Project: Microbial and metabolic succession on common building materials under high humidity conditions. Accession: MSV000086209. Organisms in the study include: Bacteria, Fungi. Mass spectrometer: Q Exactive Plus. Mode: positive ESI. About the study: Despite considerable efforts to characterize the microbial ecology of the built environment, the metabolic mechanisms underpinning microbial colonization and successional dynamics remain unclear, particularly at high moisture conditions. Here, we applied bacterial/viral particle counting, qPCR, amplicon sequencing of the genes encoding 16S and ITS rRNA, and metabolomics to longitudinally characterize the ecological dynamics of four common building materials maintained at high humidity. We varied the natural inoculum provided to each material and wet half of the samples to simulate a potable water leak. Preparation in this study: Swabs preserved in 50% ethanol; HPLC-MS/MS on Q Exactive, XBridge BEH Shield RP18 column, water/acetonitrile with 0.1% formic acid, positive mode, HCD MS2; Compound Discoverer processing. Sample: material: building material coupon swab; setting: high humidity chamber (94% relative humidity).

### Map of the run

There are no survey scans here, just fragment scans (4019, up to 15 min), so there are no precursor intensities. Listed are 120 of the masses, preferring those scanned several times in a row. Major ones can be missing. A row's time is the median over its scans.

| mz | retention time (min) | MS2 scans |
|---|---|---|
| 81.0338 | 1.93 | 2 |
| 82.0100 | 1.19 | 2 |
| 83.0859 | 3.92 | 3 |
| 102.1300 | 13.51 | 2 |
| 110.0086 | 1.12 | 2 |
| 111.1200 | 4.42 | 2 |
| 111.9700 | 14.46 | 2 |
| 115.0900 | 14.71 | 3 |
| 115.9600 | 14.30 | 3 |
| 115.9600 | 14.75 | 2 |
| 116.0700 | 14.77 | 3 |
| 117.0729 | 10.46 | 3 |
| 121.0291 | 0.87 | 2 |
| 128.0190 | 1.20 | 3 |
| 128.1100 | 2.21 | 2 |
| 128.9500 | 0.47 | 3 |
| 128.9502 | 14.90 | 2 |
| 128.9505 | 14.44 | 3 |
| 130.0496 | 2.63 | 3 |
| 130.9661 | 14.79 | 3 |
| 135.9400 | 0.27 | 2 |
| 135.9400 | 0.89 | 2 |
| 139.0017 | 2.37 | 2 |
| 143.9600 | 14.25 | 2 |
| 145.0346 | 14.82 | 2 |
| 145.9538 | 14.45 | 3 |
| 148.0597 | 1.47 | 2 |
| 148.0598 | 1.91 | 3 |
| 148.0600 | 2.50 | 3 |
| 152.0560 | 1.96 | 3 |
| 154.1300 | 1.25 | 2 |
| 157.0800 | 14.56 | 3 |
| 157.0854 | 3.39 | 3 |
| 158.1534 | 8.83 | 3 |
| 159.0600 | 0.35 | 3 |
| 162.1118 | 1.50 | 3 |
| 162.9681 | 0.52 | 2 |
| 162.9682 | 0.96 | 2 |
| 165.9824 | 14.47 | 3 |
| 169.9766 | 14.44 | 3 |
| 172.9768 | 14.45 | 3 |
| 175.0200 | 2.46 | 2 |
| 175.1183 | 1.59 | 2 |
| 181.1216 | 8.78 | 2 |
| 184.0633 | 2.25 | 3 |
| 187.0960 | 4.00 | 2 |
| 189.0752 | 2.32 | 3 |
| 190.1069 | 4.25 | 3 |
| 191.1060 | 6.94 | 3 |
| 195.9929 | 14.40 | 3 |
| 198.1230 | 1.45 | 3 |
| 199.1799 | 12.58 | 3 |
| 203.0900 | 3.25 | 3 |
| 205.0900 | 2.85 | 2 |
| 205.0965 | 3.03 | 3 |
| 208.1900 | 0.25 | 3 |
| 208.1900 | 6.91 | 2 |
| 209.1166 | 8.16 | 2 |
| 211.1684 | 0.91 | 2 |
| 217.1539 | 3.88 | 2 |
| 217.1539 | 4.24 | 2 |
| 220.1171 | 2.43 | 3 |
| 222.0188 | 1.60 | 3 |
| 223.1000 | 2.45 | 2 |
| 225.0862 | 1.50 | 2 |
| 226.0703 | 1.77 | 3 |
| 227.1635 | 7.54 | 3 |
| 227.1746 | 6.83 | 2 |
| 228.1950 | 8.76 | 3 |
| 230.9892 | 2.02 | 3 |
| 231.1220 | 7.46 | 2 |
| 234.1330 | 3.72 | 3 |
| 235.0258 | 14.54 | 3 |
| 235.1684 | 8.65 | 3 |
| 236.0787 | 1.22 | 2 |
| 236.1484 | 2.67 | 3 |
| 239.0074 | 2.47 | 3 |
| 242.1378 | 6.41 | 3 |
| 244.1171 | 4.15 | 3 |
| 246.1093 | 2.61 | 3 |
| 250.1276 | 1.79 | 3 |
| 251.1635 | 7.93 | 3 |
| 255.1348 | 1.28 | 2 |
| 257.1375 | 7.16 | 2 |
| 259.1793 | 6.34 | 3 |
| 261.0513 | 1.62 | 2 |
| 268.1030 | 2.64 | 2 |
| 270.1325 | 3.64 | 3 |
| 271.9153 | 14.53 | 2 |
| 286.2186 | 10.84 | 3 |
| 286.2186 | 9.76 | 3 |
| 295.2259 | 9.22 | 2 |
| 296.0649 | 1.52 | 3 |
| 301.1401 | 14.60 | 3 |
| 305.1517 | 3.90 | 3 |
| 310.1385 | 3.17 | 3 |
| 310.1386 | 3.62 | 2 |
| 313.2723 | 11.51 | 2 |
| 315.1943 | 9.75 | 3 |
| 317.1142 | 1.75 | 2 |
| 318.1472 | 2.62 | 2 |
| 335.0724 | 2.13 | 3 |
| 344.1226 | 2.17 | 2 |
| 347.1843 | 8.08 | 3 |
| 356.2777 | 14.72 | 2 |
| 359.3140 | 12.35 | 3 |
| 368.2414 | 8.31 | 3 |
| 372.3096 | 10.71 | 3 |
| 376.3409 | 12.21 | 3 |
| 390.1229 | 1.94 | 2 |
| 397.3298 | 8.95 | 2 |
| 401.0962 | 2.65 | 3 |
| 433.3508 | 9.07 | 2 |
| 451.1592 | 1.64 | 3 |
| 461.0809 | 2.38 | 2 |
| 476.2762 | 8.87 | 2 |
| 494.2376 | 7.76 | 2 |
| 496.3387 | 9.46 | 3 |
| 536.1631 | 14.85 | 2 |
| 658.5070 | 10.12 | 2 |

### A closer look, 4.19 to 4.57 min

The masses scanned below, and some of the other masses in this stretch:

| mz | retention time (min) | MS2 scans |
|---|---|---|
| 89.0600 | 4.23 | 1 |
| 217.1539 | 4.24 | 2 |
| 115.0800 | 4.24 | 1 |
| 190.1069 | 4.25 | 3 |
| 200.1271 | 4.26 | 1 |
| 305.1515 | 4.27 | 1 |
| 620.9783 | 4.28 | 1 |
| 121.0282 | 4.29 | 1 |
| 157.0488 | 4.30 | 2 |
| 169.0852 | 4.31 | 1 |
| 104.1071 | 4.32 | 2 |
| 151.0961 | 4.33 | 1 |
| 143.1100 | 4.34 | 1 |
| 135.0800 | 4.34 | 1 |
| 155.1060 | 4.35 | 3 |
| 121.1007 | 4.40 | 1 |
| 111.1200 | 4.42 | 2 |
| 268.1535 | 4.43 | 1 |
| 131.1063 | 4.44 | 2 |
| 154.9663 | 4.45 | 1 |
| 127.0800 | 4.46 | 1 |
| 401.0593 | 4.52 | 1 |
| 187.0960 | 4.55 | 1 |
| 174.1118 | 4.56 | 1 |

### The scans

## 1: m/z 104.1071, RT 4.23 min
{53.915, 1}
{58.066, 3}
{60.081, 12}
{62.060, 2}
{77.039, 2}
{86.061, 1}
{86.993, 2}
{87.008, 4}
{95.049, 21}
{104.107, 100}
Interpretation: Tentative composition C5H14NO+.

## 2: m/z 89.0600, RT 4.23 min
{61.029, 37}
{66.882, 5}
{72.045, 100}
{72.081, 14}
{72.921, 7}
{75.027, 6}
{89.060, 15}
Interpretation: Losses from the precursor: C2H4 to 61.029. Small ions: 61.029 C2H5O2+.

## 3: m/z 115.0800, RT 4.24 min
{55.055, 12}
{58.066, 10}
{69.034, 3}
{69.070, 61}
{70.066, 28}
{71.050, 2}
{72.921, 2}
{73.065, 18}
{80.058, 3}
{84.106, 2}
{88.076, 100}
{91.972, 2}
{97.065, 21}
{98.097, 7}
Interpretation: Unknown.

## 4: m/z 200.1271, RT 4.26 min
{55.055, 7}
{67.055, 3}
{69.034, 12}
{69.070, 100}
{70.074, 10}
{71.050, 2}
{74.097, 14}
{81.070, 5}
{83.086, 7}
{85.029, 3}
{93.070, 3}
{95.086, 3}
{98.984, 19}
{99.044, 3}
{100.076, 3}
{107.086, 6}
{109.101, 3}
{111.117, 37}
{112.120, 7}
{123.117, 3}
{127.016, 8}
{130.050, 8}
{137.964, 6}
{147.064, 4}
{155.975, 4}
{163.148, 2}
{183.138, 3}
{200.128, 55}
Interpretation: Composition C10H18NO3+; not identified further. Estimated probability 0.94.
Peaks: 200.128 precursor; 130.050 C5H8NO3+; 111.117 C8H15+; 107.086 C8H11+; 83.086 C6H11+; 81.070 C6H9+; 74.097 C4H12N+; 69.070 C5H9+; 69.034 C4H5O+; 55.055 C4H7+

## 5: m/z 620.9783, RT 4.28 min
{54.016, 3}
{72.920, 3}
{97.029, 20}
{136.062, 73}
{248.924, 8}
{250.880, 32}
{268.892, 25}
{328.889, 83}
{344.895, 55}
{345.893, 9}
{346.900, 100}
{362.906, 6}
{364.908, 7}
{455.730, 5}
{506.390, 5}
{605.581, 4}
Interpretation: Reads as inorganic or metal-containing ion. Estimated probability 0.80.

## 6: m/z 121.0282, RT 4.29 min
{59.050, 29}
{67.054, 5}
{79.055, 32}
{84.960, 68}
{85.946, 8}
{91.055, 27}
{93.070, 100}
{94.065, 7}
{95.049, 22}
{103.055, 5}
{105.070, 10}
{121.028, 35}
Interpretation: Tentative composition C7H5O2+. This scan alone may not settle the call. Much of the strong signal is not assigned to this ion.

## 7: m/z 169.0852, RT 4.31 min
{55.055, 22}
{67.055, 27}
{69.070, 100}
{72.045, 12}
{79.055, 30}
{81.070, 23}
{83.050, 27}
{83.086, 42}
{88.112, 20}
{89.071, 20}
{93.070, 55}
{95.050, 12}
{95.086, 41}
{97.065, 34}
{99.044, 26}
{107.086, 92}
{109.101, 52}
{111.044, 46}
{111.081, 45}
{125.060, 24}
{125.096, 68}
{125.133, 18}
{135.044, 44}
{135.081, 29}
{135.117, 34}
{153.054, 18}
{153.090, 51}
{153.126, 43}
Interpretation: Ion C9H13O3+, likely [M+H]+ of C9H12O3; structure open. Estimated probability 0.74.
Peaks: 153.054 C8H9O3+; 135.044 C8H7O2+; 125.096 C8H13O+; 125.060 C7H9O2+; 111.081 C7H11O+; 111.044 C6H7O2+; 107.086 C8H11+; 99.044 C5H7O2+; 97.065 C6H9O+; 95.086 C7H11+; 95.050 C6H7O+; 93.070 C7H9+; 83.086 C6H11+; 83.050 C5H7O+; 81.070 C6H9+; 79.055 C6H7+; 69.070 C5H9+; 67.055 C5H7+; 55.055 C4H7+

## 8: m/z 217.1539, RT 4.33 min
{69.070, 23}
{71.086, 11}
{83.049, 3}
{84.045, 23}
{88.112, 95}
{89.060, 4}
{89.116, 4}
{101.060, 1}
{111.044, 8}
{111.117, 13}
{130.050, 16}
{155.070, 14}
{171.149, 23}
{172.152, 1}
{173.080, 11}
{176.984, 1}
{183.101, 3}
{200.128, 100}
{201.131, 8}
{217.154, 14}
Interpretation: Ion C10H21N2O3+, likely [M+H]+ of C10H20N2O3; structure open. Estimated probability 0.99. Likely class: Carboxylic acids and derivatives.
Peaks: 217.154 precursor; 200.128 C10H18NO3+; 171.149 C9H19N2O+; 130.050 C5H8NO3+; 111.117 C8H15+; 111.044 C6H7O2+; 88.112 C5H14N+; 84.045 C4H6NO+; 71.086 C5H11+; 69.070 C5H9+
Candidates for C10H20N2O3 [M+H]+, with the chance of each: 2-amino-5-oxo-5-(pentylamino)pentanoic acid, CCCCCNC(=O)CCC(N)C(=O)O (13%); CC(C)CCNC(=O)CCC(N)C(=O)O (in silico) (3%); none of these (84%)

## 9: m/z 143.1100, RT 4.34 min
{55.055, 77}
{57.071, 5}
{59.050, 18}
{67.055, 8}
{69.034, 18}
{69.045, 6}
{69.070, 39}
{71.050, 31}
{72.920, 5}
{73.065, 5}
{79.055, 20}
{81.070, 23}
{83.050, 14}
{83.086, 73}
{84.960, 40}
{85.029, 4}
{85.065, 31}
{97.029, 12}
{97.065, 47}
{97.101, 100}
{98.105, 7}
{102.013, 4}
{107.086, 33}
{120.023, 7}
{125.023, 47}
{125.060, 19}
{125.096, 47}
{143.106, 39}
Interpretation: No confident match or formula.

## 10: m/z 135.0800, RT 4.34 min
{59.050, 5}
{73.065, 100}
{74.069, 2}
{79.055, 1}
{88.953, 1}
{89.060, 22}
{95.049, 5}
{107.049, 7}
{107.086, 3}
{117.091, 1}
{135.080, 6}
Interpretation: Composition C9H11O+; not identified further.

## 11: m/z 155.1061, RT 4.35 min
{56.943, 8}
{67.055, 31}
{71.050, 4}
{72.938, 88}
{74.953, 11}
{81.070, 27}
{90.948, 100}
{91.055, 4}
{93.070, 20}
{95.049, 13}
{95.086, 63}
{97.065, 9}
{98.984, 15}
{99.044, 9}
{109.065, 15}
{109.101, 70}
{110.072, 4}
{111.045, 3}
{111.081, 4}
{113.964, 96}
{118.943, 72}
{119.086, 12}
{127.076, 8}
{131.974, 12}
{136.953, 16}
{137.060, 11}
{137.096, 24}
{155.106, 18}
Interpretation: Ion C9H15O2+, likely [M+H]+ of C9H14O2; structure open. Much of the strong signal is not assigned to this ion.

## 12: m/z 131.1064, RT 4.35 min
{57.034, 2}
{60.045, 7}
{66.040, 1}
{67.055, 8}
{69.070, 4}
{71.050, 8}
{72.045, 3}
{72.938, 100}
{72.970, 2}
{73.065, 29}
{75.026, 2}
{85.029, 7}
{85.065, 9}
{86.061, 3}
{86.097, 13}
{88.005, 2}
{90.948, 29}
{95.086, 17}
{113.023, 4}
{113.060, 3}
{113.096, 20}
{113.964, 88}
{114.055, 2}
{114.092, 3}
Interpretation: Losses from the precursor: H2O to 113.096, 2 H2O to 95.086. Small ions: 113.096 C7H13O+, 86.097 C5H12N+, 85.065 C5H9O+, 73.065 C4H9O+, 71.050 C4H7O+.

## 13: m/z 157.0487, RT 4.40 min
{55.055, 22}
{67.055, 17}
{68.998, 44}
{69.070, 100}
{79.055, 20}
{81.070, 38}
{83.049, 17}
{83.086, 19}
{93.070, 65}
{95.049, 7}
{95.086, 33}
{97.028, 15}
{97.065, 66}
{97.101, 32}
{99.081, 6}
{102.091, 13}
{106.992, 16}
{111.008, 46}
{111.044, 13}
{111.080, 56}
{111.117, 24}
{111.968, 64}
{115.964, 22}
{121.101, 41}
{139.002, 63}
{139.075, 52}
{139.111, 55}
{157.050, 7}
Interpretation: Tentative composition C7H9O4+. This scan alone may not settle the call.

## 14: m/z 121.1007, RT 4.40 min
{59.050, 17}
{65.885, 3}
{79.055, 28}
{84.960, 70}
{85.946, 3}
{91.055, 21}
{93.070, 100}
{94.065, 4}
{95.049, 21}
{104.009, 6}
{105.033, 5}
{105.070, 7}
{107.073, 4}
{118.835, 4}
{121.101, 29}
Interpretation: Tentative composition C9H13+. The call may need more than this one scan. Estimated probability 0.84.
Peaks: 121.101 precursor; 105.070 C8H9+; 93.070 C7H9+; 91.055 C7H7+; 79.055 C6H7+
Candidates for C9H14O [M+H-H2O]+, with the chance of each: 2-methylocta-3,5,7-trien-2-ol, C=CC=CC=CC(C)(C)O (9%); nona-3,5,7-trien-2-ol, CC=CC=CC=CC(C)O (6%); 2,6-dimethylhept-5-en-3-yn-2-ol, CC(C)=CC#CC(C)(C)O (3%); none of these (82%)

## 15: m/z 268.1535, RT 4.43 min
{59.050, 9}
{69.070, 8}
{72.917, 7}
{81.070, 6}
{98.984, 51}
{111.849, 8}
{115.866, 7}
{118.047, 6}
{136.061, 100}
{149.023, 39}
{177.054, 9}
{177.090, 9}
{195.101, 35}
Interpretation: Tentative composition C14H22NO4+. Estimated probability 0.84. Likely class: Benzene and substituted derivatives. This scan alone may not settle the call.
Peaks: 195.101 C11H15O3+; 177.090 C11H13O2+; 81.070 C6H9+; 69.070 C5H9+; 59.050 C3H7O+

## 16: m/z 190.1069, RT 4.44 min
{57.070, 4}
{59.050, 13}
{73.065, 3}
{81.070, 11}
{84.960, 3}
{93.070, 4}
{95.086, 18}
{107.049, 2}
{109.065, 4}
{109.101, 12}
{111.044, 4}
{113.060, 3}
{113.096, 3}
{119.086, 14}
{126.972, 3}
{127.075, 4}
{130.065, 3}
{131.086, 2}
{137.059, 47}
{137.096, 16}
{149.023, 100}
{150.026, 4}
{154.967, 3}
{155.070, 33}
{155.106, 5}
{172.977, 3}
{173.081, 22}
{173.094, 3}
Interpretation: Ion C8H16NO4+, likely [M+NH4]+ of C8H12O4; structure open. Estimated probability 0.88.
Peaks: 173.081 C8H13O4+; 155.070 C8H11O3+; 137.059 C8H9O2+; 127.075 C7H11O2+; 111.044 C6H7O2+; 95.086 C7H11+; 81.070 C6H9+; 59.050 C3H7O+; 57.070 C4H9+

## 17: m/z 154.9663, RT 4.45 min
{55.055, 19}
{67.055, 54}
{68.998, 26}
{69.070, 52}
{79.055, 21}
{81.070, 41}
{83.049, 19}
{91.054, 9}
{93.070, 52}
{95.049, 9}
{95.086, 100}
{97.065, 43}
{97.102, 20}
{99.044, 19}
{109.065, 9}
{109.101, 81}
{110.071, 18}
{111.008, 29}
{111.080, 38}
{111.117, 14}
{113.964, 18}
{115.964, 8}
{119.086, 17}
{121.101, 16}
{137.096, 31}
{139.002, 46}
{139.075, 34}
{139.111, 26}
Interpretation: Likely iron adduct ion: FeC4H5NO2+. This scan alone may not settle the call. Estimated probability 0.90.

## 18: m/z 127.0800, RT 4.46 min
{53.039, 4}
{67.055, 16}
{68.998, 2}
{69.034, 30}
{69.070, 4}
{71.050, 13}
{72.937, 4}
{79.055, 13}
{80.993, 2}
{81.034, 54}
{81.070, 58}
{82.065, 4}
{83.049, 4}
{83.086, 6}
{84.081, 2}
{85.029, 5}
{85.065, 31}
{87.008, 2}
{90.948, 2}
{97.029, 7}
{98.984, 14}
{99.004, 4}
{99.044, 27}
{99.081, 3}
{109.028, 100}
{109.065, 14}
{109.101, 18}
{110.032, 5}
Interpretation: Unassigned.

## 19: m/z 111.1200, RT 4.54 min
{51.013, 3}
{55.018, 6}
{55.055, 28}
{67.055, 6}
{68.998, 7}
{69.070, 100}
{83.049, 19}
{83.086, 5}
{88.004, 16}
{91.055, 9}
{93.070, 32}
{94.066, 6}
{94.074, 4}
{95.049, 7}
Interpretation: Not annotated.

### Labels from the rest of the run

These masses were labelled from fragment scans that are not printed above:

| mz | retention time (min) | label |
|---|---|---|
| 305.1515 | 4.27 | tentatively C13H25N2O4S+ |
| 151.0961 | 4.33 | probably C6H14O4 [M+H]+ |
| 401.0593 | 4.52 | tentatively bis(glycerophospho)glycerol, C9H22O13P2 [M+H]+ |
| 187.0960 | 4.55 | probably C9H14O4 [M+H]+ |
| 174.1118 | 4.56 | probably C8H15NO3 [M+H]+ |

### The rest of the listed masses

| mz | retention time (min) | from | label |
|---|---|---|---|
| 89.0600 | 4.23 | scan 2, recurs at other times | unlabelled (perhaps background, or a peak's tail) |
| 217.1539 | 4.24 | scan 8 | probably C10H20N2O3 [M+H]+ |
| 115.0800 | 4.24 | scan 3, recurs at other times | unlabelled (perhaps background, or a peak's tail) |
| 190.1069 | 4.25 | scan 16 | probably C8H12O4 [M+NH4]+ |
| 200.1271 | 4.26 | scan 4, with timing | probably [M+H-NH3]+ of the molecule that gives 217.1539 (C10H20N2O3) |
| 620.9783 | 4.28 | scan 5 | probably an inorganic or metal-containing ion |
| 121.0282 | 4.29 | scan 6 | tentatively C7H5O2+ (the spectrum may be mixed) |
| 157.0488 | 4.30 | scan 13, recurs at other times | tentatively C7H9O4+ (perhaps background, or a peak's tail) |
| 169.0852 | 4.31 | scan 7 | probably C9H12O3 [M+H]+ |
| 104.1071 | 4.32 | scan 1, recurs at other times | tentatively C5H14NO+ (perhaps background, or a peak's tail) |
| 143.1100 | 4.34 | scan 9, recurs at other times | unlabelled (perhaps background, or a peak's tail) |
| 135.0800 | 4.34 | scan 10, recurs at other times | probably C9H11O+ (perhaps background, or a peak's tail) |
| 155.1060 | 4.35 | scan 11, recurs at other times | probably C9H14O2 [M+H]+ (the spectrum may be mixed) (perhaps background, or a peak's tail) |
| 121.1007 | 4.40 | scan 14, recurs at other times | tentatively C9H13+ (perhaps background, or a peak's tail) |
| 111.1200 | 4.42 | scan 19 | unlabelled |
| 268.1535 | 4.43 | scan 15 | tentatively C14H22NO4+ |
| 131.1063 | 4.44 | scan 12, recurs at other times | unlabelled (perhaps background, or a peak's tail) |
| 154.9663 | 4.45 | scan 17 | probably an iron adduct ion |
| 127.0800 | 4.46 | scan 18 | unlabelled |

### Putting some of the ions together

- At 4.24 min, 2 masses probably come from one molecule, C10H20N2O3: 217.1539 [M+H]+ and 200.1271 [M+H-NH3]+.